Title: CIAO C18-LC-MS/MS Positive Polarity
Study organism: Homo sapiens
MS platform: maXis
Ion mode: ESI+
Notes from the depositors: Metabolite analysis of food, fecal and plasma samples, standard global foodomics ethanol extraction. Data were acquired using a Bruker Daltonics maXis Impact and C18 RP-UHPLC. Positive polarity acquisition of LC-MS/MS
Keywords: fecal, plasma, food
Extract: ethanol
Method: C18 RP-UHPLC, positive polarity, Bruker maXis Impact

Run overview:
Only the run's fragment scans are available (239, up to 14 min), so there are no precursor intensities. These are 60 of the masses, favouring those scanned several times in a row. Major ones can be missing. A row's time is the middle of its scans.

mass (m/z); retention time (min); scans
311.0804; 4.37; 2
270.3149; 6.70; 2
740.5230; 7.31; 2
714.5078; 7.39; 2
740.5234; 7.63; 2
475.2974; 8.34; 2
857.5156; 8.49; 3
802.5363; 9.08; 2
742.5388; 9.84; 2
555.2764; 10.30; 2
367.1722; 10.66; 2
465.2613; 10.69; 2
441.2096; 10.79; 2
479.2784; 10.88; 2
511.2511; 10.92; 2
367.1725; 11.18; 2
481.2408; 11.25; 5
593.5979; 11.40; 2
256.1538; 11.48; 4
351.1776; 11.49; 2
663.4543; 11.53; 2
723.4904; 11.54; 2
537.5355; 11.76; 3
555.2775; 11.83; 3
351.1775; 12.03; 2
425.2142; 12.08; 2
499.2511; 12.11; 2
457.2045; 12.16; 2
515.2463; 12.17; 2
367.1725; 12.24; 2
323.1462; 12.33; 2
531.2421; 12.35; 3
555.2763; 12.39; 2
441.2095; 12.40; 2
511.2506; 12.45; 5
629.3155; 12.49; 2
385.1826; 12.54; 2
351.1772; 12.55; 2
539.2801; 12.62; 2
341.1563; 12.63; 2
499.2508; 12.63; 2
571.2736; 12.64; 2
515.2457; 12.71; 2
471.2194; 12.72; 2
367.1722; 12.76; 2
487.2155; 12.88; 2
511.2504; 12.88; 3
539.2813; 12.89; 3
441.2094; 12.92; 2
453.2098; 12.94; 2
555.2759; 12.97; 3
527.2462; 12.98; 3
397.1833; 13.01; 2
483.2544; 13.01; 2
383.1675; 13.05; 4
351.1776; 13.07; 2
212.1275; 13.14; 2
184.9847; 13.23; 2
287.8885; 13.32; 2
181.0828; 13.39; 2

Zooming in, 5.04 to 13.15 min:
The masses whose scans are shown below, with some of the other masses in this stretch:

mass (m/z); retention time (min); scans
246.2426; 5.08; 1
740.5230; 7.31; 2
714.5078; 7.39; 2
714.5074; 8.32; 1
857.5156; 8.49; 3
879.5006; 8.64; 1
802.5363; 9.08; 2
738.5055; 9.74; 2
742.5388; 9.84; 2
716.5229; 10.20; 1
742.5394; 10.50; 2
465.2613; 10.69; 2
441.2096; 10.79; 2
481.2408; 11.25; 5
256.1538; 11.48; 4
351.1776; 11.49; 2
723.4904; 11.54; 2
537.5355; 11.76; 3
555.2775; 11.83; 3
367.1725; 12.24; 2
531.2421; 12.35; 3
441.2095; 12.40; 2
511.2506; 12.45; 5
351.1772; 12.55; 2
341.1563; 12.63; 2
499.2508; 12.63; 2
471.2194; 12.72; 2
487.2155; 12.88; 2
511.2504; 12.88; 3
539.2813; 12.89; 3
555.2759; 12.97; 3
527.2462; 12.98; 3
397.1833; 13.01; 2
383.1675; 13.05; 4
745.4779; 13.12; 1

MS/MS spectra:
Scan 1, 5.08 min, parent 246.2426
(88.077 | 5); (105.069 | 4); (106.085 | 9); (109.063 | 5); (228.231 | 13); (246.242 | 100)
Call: Composition C14H32NO2+; not identified further. Estimated probability 1.00.
Peaks:
88.077 C4H10NO+ (loss of C10H22O)
106.085 C4H12NO2+ (loss of C10H20)
228.231 C14H30NO+ (loss of H2O)
246.242 precursor

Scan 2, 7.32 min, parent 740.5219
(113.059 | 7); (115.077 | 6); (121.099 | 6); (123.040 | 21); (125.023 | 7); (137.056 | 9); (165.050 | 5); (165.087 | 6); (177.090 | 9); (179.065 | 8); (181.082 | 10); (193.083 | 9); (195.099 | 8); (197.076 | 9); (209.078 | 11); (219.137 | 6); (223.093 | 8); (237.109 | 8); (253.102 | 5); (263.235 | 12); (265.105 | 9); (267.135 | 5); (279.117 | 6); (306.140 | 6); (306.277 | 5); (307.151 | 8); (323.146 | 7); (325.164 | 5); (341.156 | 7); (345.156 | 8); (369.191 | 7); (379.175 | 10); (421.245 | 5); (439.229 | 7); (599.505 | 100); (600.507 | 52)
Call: Fragments are those of a phosphatidylethanolamine. Mass fits PE 36:4, C41H74NO8P, as [M+H]+. Only the total of carbons and double bonds is known.
Peaks:
113.059 C6H9O2+
125.023 C6H5O3+
219.137 C14H19O2+
263.235 C18H31O+
265.105 C14H17O5+
279.117 C22H15+
341.156 C24H21O2+
599.505 C39H67O4+ (loss of C2H8NO4P)
600.507 C35H71NO4P+ (loss of C6H4O4)

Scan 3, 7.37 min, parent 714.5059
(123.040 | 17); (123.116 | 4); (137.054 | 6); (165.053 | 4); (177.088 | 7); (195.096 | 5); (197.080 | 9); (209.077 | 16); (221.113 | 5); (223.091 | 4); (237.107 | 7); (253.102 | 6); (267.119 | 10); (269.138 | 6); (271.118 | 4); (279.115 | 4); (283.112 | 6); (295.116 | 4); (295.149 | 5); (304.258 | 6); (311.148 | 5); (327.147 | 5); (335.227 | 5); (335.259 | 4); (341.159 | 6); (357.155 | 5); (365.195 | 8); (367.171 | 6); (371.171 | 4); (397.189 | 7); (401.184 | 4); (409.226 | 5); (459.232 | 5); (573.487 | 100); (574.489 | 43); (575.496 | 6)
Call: Fragments are those of a phosphatidylethanolamine. Mass fits PE 34:3, C39H72NO8P, as [M+H]+.
Peaks:
269.138 C14H21O5+
283.112 C21H15O+
573.487 C37H65O4+ (loss of C2H8NO4P)

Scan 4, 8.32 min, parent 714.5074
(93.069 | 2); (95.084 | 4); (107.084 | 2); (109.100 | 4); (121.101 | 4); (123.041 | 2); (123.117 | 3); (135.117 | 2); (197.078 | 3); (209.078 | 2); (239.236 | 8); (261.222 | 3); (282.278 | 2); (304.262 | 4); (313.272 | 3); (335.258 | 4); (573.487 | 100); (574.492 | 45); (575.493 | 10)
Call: phosphatidylethanolamine; PE 34:3; C39H72NO8P; [M+H]+.
Peaks:
239.236 C16H31O+
304.262 C20H34NO+
335.258 C21H35O3+
573.487 C37H65O4+ (loss of C2H8NO4P)

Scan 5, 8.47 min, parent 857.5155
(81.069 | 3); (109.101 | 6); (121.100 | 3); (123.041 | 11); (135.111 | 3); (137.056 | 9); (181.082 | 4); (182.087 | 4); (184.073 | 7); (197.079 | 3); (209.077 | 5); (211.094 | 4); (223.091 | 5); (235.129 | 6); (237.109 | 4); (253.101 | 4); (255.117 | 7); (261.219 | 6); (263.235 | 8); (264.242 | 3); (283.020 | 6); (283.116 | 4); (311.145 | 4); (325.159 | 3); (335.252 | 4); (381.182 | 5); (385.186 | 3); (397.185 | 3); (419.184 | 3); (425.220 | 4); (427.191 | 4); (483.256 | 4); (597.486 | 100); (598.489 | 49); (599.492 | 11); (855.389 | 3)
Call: Probably PI 36:5, C45H77O13P, as [M+H]+. Estimated probability 0.75.
Peaks:
109.101 C8H13+
261.219 C18H29O+
283.020 C8H12O9P+
311.145 C23H19O+
425.220 C22H33O8+

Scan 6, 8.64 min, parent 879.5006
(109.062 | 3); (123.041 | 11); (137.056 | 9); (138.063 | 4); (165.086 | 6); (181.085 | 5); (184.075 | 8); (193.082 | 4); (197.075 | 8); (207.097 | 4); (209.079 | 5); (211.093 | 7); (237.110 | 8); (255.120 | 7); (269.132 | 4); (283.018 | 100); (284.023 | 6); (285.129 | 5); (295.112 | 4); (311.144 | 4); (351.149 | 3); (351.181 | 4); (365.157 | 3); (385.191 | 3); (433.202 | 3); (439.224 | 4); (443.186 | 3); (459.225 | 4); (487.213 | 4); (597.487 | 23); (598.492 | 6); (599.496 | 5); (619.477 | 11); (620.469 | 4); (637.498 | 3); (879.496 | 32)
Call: Likely formula C45H77O13P ([M+Na]+, ion C45H77NaO13P+). Estimated probability 0.78. Likely class: Glycerophospholipids.
Peaks:
211.093 C9H16NaO4+
283.018 C6H13NaO9P+
619.477 C34H67O9+
879.496 precursor

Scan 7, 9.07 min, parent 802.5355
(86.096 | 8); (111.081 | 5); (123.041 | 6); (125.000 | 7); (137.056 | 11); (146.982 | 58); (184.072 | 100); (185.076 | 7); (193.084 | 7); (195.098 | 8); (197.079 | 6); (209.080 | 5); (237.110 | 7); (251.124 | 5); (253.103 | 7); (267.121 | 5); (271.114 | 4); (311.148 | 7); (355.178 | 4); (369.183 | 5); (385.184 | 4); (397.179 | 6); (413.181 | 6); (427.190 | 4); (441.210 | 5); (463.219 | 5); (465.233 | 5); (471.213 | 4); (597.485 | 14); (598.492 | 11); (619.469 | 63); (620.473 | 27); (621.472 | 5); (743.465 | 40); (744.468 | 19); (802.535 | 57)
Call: Composition C44H78NNaO8P+; not identified further. Estimated probability 0.94. Likely class: Glycerophospholipids.
Peaks:
86.096 C5H12N+
111.081 C7H11O+
146.982 C2H5NaO4P+
251.124 C12H20NaO4+
743.465 C41H69NaO8P+ (loss of C3H9N)
802.535 precursor

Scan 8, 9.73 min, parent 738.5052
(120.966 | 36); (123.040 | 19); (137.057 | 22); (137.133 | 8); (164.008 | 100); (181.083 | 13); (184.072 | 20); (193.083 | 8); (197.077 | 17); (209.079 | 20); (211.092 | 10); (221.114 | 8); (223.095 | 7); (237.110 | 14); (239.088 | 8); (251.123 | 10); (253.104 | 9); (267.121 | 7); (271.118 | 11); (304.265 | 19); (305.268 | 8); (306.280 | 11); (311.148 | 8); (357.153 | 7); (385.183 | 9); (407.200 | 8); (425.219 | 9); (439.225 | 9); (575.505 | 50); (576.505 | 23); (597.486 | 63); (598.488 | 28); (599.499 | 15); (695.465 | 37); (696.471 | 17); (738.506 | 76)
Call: Best ion formula, uncertain: C39H74NNaO8P+. Estimated probability 0.75. Likely class: Glycerophospholipids.
Peaks:
137.133 C10H17+
164.008 C2H8NNaO4P+
221.114 C11H18NaO3+
239.088 C10H16NaO5+
304.265 C20H34NO+
306.280 C20H36NO+
439.225 C21H37NaO6P+
575.505 C37H67O4+ (loss of C2H7NNaO4P)
599.499 C37H68NaO4+ (loss of C2H6NO4P)
695.465 C37H69NaO8P+ (loss of C2H5N)
738.506 precursor

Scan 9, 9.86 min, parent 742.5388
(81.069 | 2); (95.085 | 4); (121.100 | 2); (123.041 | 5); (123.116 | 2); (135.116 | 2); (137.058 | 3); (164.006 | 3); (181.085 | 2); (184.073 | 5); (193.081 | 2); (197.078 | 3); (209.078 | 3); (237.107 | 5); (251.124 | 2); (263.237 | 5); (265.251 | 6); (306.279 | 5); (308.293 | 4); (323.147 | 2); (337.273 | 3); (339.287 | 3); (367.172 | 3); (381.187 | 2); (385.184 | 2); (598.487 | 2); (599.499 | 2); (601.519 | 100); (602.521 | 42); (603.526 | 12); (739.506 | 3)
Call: Composition C41H77NO8P+; not identified further. Estimated probability 1.00. Likely class: Glycerophospholipids.
Peaks:
184.073 C5H15NO4P+
263.237 C18H31O+
265.251 C18H33O+
306.279 C20H36NO+
601.519 C39H69O4+ (loss of C2H8NO4P)

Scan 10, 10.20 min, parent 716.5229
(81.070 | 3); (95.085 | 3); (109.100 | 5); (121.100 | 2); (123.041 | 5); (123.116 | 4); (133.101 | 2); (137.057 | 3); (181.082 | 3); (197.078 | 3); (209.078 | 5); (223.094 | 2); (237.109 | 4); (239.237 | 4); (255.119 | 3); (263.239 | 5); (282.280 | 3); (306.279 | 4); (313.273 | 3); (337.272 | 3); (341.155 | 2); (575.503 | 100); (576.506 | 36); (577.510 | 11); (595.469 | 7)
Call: [M+H]+ of PE 34:2, C39H74NO8P (rule-based lipid annotation).
Peaks:
109.100 C8H13+
123.116 C9H15+
239.237 C16H31O+
306.279 C20H36NO+
575.503 C37H67O4+ (loss of C2H8NO4P)
595.469 C32H68O7P+ (loss of C7H7NO)

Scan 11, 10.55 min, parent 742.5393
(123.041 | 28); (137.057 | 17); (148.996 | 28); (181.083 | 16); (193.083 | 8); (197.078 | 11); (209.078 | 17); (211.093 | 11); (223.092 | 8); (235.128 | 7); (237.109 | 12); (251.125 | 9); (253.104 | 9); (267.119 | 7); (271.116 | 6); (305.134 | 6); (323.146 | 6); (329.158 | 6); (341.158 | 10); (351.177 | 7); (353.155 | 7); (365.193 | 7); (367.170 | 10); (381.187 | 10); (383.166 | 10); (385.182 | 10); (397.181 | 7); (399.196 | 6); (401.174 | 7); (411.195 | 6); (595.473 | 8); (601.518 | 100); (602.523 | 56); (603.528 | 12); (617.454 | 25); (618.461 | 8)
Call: Composition C41H77NO8P+; not identified further. Estimated probability 0.99. Likely class: Glycerophospholipids.
Peaks:
601.518 C39H69O4+ (loss of C2H8NO4P)
602.523 C35H73NO4P+ (loss of C6H4O4)
617.454 C34H66O7P+ (loss of C7H11NO)

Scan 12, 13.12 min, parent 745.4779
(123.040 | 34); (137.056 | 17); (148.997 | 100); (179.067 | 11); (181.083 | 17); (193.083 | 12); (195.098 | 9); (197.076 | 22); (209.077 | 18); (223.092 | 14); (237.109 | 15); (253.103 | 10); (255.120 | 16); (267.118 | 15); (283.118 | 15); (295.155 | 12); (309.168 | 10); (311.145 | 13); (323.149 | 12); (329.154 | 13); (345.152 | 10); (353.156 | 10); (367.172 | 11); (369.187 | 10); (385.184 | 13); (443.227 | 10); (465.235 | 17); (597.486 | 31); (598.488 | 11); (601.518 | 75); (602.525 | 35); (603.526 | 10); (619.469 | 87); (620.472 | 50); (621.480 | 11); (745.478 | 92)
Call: Best ion formula, uncertain: C41H71NaO8P+. Estimated probability 0.65.
Peaks:
148.997 C2H7NaO4P+
329.154 C23H21O2+
465.235 C23H39NaO6P+
745.478 precursor
Structure candidates for C41H71O8P [M+Na]+, most likely first:
CCC=CCC=CCC=CCC=CCCC(=O)OC(COC(=O)CCCCCCCCCC=CCCCCCCCC)COP(=O)(O)OCC: 4%
CCC=CCC=CCC=CCCCCCCCC(=O)OC(COC(=O)CCCCCCCC=CCC=CCCCCC)COP(=O)(O)OCC: 4%
CCC=CCC=CCC=CCC=CCCCCCCC(=O)OC(COC(=O)CCCCCCCC=CCCCCCC)COP(=O)(O)OCC: 4%
CCC=CCC=CCC=CCC=CCCCCC(=O)OC(COC(=O)CCCCCCCC=CCCCCCCCC)COP(=O)(O)OCC: 3%
something else: 85%

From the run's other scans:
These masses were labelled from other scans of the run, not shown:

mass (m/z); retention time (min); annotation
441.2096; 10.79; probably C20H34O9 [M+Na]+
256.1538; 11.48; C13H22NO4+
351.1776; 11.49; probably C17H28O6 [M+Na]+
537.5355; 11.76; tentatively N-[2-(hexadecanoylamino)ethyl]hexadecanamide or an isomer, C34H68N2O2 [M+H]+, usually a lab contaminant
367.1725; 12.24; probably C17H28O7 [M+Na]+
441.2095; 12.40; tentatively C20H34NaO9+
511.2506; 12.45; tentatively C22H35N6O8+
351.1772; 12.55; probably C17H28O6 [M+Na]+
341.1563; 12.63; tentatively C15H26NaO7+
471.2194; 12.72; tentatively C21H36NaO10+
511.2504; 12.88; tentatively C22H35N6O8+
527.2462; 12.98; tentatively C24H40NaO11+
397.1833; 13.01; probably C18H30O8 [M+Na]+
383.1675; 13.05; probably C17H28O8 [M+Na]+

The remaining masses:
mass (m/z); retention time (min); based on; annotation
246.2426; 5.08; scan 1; C14H32NO2+
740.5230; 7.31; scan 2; PE 36:4, C41H74NO8P [M+H]+
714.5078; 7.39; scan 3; PE 34:3, C39H72NO8P [M+H]+
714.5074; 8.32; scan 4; PE 34:3, C39H72NO8P [M+H]+
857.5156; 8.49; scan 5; likely PI 36:5, C45H77O13P [M+H]+
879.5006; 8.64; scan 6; probably C45H77O13P [M+Na]+
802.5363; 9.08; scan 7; C44H78NNaO8P+
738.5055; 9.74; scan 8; tentatively C39H74NNaO8P+
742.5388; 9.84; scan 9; C41H77NO8P+
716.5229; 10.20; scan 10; PE 34:2, C39H74NO8P [M+H]+
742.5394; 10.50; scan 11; C41H77NO8P+
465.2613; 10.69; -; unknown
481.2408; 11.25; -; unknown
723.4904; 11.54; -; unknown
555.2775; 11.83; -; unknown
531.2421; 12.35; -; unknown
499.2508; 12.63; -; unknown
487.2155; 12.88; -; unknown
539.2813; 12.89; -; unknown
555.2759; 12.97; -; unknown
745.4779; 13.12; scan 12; tentatively C41H71NaO8P+